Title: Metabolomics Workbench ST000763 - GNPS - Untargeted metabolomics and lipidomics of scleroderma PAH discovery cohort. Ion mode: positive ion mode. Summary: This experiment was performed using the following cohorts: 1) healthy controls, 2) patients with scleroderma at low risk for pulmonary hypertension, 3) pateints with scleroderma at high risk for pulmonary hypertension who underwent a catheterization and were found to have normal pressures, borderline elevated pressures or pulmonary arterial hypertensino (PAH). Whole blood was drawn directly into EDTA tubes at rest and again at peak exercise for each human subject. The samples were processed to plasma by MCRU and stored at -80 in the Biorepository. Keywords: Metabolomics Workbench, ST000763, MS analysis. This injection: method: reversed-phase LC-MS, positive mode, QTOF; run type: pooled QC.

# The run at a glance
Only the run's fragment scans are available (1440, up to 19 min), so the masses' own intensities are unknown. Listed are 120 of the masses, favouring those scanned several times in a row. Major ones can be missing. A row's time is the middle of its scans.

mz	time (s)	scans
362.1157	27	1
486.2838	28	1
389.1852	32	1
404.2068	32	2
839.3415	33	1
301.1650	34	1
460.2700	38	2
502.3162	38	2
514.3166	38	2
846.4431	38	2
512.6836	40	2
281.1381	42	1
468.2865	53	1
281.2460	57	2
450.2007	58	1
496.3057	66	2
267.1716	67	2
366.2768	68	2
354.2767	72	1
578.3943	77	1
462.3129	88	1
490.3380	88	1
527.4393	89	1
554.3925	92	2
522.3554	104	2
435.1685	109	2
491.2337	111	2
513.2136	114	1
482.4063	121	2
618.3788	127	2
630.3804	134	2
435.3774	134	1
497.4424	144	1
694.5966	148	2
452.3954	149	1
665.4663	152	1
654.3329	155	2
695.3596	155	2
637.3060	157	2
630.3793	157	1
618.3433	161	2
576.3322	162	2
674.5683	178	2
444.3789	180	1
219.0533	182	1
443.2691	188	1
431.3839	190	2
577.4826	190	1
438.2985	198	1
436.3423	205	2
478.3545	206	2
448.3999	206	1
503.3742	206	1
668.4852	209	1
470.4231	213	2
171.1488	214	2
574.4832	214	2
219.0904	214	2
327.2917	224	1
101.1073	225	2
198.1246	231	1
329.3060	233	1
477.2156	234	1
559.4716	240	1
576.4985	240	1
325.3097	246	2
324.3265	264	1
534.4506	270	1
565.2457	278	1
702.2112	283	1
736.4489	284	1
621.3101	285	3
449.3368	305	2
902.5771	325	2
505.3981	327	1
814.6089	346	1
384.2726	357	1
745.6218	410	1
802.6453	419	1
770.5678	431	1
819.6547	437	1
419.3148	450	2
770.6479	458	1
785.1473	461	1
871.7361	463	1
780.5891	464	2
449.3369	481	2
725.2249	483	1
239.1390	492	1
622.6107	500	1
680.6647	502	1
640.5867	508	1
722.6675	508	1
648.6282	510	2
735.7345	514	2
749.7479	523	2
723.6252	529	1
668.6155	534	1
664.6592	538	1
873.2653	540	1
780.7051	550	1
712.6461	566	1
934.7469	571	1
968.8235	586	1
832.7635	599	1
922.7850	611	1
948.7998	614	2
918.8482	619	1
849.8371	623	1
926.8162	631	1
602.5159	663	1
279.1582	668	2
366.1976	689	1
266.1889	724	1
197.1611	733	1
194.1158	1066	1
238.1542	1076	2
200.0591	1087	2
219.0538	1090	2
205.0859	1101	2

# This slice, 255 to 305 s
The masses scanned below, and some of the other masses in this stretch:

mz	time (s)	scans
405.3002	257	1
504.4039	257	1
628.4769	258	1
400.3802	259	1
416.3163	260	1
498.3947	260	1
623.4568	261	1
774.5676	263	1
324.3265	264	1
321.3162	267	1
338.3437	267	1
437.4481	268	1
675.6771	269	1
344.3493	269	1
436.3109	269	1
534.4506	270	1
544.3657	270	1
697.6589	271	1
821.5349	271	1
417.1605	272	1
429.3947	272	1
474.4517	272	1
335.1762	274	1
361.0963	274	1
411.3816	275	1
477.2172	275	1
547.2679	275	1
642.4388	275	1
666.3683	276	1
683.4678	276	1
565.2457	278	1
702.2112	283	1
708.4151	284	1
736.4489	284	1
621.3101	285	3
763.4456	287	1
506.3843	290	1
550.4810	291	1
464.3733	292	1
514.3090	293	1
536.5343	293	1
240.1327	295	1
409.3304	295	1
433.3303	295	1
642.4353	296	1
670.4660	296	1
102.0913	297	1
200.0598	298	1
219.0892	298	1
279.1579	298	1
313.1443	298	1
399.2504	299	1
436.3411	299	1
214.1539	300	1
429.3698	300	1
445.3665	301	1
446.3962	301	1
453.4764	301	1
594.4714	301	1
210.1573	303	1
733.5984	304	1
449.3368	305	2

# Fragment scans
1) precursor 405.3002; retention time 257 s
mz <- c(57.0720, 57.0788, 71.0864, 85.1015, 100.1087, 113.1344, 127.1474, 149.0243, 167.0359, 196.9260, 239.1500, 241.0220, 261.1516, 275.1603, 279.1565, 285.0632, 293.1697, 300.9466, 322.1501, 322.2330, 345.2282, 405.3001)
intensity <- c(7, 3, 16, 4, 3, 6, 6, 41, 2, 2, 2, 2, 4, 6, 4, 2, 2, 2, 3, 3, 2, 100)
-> Ion C25H41O4+, likely [M+H]+ of C25H40O4; structure open. Estimated probability 0.89.
Possible structures for C25H40O4 [M+H]+ (probability):
CC(C)CCCCCCOC(=O)c1ccccc1C(=O)OCCCCCC(C)C (0.07)
2-(15-methylhexadecoxycarbonyl)benzoic acid, CC(C)CCCCCCCCCCCCCCOC(=O)c1ccccc1C(=O)O (0.05)
2-(14-methylhexadecoxycarbonyl)benzoic acid, CCC(C)CCCCCCCCCCCCCOC(=O)c1ccccc1C(=O)O (0.05)
CCCCCCCCCCCOC(=O)c1ccccc1C(=O)OC(CC)C(C)C (0.04)
2-O-nonyl 1-O-octyl benzene-1,2-dicarboxylate, CCCCCCCCCOC(=O)c1ccccc1C(=O)OCCCCCCCC (0.03)
other (0.76)
Annotated peaks:
405.3001 C25H41O4+ (precursor)
149.0243 C8H5O3+
127.1474 C9H19+
85.1015 C6H13+
71.0864 C5H11+

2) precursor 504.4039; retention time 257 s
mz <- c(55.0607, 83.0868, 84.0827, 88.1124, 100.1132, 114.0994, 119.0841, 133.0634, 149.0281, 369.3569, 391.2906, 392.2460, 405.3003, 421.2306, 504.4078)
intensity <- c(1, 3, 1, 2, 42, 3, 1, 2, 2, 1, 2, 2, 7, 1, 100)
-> Tentative composition C31H54NO4+. A better scan would help confirm this. Estimated probability 0.71.
Annotated peaks:
504.4078 C31H54NO4+ (precursor)
405.3003 C25H41O4+ loss of C6H13N
100.1132 C6H14N+
88.1124 C5H14N+
83.0868 C6H11+

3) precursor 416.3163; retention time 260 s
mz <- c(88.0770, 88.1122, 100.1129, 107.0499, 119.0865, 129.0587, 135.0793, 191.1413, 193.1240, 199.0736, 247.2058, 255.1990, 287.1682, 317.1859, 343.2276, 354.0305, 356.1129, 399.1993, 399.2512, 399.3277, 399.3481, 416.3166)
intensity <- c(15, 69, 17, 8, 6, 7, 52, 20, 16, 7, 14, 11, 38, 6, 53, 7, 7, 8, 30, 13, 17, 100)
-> Composition C26H42NO3+; not identified further. Estimated probability 0.93. Class: Benzene and substituted derivatives.
Annotated peaks:
416.3166 C26H42NO3+ (precursor)
343.2276 C22H31O3+ loss of C4H11N
255.1990 C18H25N+•
247.2058 C17H27O+
193.1240 C12H17O2+
119.0865 C9H11+
107.0499 C7H7O+

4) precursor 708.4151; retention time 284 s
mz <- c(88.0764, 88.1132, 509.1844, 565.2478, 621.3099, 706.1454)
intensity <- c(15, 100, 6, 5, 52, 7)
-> By mass alone: 88.1132 C5H14N+, 88.0764 C4H10NO+.

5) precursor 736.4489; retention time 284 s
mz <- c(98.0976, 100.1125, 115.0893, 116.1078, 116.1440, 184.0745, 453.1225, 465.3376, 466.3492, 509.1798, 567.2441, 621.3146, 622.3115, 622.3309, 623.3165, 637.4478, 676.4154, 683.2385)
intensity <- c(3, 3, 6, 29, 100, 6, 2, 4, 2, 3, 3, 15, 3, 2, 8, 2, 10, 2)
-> By mass alone: 116.1440 C7H18N+, 116.1078 C6H14NO+.

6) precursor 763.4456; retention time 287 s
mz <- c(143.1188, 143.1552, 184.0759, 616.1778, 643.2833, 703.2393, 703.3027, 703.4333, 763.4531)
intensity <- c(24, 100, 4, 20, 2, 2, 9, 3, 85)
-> By mass alone: 143.1552 C8H19N2+, 143.1188 C7H15N2O+.

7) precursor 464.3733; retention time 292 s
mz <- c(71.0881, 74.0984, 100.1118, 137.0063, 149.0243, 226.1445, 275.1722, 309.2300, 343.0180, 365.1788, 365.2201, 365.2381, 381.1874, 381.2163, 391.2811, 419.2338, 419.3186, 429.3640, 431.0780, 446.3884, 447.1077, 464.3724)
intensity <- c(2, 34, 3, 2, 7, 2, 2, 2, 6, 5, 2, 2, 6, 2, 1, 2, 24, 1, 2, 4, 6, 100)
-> Tentative composition C28H50NO4+. A better scan would help confirm this.

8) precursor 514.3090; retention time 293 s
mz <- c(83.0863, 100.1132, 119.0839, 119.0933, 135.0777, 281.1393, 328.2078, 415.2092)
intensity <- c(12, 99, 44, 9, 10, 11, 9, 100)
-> By mass alone: 100.1132 C6H14N+, 83.0863 C6H11+.

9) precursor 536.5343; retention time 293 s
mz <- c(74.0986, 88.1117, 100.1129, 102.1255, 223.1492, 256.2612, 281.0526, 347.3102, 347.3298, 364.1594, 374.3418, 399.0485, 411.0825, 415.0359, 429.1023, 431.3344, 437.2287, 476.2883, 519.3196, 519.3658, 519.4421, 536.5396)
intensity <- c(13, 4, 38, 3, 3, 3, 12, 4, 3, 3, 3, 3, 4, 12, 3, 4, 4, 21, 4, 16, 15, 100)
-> By mass alone: 100.1129 C6H14N+, 88.1117 C5H14N+.

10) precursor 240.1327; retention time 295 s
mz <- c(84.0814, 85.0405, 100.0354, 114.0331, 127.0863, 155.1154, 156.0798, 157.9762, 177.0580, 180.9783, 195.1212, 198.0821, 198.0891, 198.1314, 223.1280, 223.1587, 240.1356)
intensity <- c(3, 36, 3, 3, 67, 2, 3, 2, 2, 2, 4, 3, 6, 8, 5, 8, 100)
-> Tentative composition C11H18N3O3+. Estimated probability 0.59.
Annotated peaks:
240.1356 C11H18N3O3+ (precursor)
198.0891 C8H12N3O3+ loss of C3H6
127.0863 C6H11N2O+
85.0405 C3H5N2O+
84.0814 C5H10N+

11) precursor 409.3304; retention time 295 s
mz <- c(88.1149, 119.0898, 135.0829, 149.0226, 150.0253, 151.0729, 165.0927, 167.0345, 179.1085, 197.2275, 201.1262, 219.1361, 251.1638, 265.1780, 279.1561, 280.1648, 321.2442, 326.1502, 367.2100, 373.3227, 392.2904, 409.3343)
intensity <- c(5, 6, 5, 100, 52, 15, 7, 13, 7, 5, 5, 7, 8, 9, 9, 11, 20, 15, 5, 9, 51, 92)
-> Tentative composition C25H45O4+. A better scan would help confirm this.

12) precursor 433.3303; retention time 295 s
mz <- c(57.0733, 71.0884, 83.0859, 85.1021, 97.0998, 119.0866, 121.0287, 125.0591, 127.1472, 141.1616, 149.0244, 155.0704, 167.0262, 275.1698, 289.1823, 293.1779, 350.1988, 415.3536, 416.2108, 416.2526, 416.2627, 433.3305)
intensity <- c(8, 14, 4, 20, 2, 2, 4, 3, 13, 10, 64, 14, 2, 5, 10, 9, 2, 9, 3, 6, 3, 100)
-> Ion C27H45O4+, likely [M+H]+ of C27H44O4; structure open. Estimated probability 0.96. Class: Benzene and substituted derivatives.
Annotated peaks:
433.3305 C27H45O4+ (precursor)
289.1823 C18H25O3+
155.0704 C8H11O3+
149.0244 C8H5O3+
127.1472 C9H19+
125.0591 C7H9O2+
121.0287 C7H5O2+
85.1021 C6H13+
83.0859 C6H11+

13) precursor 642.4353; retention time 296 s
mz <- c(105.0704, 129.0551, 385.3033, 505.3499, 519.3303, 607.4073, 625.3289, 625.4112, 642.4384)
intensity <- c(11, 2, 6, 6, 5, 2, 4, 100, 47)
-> Tentative composition C38H60NO7+. Estimated probability 0.51.
Possible structures for C38H56O7 [M+NH4]+ (probability):
CCCCCCCCCCCCCCCC(=O)OCC(O)C1OC(c2ccc(C)cc2)OC2COC(c3ccc(C)cc3)OC21 (in silico) (0.10)
other (0.90)
Annotated peaks:
642.4384 C38H60NO7+ (precursor)
625.4112 C38H57O7+ loss of NH3
519.3303 C30H47O7+
505.3499 C30H49O6+
105.0704 C8H9+

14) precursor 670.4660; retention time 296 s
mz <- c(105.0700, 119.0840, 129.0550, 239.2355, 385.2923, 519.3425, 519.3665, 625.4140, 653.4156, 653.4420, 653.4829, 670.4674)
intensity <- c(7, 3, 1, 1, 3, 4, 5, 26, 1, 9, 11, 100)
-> Mass differences fit NH3 to 653.4420. By mass alone: 105.0700 C8H9+.

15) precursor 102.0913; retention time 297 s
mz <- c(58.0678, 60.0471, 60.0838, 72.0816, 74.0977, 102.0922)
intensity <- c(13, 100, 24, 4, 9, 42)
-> Tentative composition C5H12NO+.

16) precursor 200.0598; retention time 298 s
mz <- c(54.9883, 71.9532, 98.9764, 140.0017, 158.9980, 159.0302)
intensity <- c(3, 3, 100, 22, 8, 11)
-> Probably not a sample metabolite as such: calcium adduct ion, CaC7H14NO3+. Estimated probability 0.58.

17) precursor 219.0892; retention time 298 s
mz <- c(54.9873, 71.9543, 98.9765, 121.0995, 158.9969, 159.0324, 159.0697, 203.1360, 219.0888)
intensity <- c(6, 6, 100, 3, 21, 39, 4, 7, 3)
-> Reads as metal adduct ion. Estimated probability 0.71.

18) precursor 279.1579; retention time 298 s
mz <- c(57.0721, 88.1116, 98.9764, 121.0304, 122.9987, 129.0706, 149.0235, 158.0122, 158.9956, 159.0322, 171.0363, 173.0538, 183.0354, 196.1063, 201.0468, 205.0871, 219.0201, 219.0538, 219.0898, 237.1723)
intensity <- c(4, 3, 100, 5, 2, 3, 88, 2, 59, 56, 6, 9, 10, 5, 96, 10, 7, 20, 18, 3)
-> Tentative composition C16H23O4+. May be an in-source fragment. Some main peaks are unassigned, so the spectrum may be mixed.

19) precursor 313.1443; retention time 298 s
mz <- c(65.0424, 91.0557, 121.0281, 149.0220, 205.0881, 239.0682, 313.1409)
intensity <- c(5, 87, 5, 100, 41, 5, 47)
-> Tentative composition C19H21O4+. A better scan would help confirm this.

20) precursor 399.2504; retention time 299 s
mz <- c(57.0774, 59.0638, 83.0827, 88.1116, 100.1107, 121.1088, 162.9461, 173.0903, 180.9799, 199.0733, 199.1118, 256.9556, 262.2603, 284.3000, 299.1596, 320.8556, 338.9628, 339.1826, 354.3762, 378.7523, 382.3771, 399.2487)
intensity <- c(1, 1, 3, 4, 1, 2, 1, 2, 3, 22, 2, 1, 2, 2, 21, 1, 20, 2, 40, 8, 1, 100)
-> Tentative composition C18H40O7P+.

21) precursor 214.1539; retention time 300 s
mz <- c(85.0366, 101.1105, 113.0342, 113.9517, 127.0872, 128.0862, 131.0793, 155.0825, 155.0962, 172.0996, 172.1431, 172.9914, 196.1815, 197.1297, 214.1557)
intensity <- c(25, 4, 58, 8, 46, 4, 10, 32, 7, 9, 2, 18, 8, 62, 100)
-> Ion C10H20N3O2+, likely [M+H]+ of C10H19N3O2; structure open. A better scan would help confirm this. Estimated probability 0.74.
Annotated peaks:
214.1557 C10H20N3O2+ (precursor)
197.1297 C10H17N2O2+ loss of NH3
155.0825 C7H11N2O2+ loss of C3H9N
127.0872 C6H11N2O+ loss of C4H9NO
113.0342 C4H5N2O2+

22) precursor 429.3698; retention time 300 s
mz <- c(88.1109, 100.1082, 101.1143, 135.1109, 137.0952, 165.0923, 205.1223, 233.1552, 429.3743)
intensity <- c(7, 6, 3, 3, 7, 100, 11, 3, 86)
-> Ion C29H49O2+, likely [M+H]+ of C29H48O2; structure open. Estimated probability 0.82. Class: Prenol lipids.
Possible structures for C29H48O2 [M+H]+ (probability):
Cc1c(C)c2c(c(C)c1O)CCC(C)(C=CCC(C)CCCC(C)CCCC(C)C)O2 (0.19)
Cc1c(C)c2c(c(C)c1O)CCC(C)(CCCC(C)CCCC(C)CCC1CC1C)O2 (0.05)
C=C(C)C(CCC(C)CCCC(C)C)CCC1(C)CCc2c(C)c(O)c(C)c(C)c2O1 (0.04)
CCCCCCCCCCCCCC=CCC1(C)CCc2c(C)c(O)c(C)c(C)c2O1 (0.03)
other (0.69)
Annotated peaks:
429.3743 C29H49O2+ (precursor)
205.1223 C13H17O2+
165.0923 C10H13O2+
137.0952 C9H13O+

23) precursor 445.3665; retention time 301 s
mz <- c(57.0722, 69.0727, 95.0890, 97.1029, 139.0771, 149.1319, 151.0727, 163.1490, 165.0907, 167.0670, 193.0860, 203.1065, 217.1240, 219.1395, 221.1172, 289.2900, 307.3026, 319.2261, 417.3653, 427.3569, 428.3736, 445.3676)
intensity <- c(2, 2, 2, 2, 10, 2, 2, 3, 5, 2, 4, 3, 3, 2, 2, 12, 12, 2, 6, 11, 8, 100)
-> Composition C29H49O3+; not identified further.

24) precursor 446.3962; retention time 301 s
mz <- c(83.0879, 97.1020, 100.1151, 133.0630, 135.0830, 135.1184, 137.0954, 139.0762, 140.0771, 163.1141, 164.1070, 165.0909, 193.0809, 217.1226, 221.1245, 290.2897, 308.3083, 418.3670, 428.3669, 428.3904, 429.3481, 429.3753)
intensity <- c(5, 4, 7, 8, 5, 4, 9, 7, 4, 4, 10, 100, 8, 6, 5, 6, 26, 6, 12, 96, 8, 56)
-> Comes out with scan 22, and together they fit one molecule, C29H48O2, as [M+H]+ there and [M+NH4]+ here. Without that clue: Formula candidates: C29H52NO2+ 0.35.

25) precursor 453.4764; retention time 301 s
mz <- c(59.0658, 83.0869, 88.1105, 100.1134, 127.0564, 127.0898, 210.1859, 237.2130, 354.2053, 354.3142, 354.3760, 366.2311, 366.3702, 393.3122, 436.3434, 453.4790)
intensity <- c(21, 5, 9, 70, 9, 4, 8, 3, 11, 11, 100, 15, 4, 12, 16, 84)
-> By mass alone: 100.1134 C6H14N+. Formula candidates: C29H61N2O+ 0.33.

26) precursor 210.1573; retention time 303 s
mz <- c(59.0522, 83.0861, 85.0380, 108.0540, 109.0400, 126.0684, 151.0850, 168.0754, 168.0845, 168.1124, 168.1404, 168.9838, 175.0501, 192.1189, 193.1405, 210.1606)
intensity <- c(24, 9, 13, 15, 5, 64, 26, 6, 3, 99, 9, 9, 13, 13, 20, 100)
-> Mass differences fit C3H9N to 151.0850. By mass alone: 83.0861 C6H11+.

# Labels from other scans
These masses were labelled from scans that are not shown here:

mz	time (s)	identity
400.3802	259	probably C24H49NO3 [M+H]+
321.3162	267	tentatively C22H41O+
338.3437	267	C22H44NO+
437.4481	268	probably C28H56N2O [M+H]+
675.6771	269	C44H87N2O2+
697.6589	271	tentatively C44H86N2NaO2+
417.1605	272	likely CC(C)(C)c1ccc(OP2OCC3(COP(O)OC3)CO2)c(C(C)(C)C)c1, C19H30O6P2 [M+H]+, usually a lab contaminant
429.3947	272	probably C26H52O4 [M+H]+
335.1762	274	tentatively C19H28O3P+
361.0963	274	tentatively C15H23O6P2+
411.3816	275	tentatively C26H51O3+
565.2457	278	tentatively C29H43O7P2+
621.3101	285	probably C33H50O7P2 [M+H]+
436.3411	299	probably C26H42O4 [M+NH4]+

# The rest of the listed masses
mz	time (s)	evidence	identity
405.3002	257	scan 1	probably C25H40O4 [M+H]+
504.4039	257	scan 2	tentatively C31H54NO4+
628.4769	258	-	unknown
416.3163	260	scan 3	C26H42NO3+
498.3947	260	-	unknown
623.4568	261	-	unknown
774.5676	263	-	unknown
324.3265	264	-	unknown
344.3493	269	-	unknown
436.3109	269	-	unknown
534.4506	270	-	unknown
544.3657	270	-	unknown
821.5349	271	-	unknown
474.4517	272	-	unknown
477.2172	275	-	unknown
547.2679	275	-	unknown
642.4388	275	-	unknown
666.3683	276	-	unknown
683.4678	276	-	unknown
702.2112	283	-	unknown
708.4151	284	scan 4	unknown
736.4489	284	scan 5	unknown
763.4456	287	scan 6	unknown
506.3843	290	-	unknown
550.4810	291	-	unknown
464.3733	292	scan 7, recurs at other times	tentatively C28H50NO4+ (perhaps background, or a peak's tail)
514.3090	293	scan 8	unknown
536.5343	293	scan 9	unknown
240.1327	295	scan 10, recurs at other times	tentatively C11H18N3O3+ (perhaps background, or a peak's tail)
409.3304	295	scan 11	tentatively C25H45O4+
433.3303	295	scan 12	probably C27H44O4 [M+H]+
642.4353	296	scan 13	tentatively C38H60NO7+
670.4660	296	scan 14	unknown
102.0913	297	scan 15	tentatively C5H12NO+
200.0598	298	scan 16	probably a calcium adduct ion
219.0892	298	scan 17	probably a metal adduct ion
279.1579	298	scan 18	tentatively C16H23O4+ (the spectrum may be mixed)
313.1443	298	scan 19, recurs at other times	tentatively C19H21O4+ (perhaps background, or a peak's tail)
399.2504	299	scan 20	tentatively C18H40O7P+
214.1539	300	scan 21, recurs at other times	probably C10H19N3O2 [M+H]+ (perhaps background, or a peak's tail)
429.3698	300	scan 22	probably C29H48O2 [M+H]+
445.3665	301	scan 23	probably C29H49O3+
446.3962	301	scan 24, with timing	probably [M+NH4]+ of the molecule that gives 429.3698 (C29H48O2)
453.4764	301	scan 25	unknown
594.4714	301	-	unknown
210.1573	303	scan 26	unknown
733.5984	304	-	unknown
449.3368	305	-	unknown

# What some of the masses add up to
- At 300 s, 2 masses probably come from one molecule, C29H48O2: 429.3698 [M+H]+ and 446.3962 [M+NH4]+.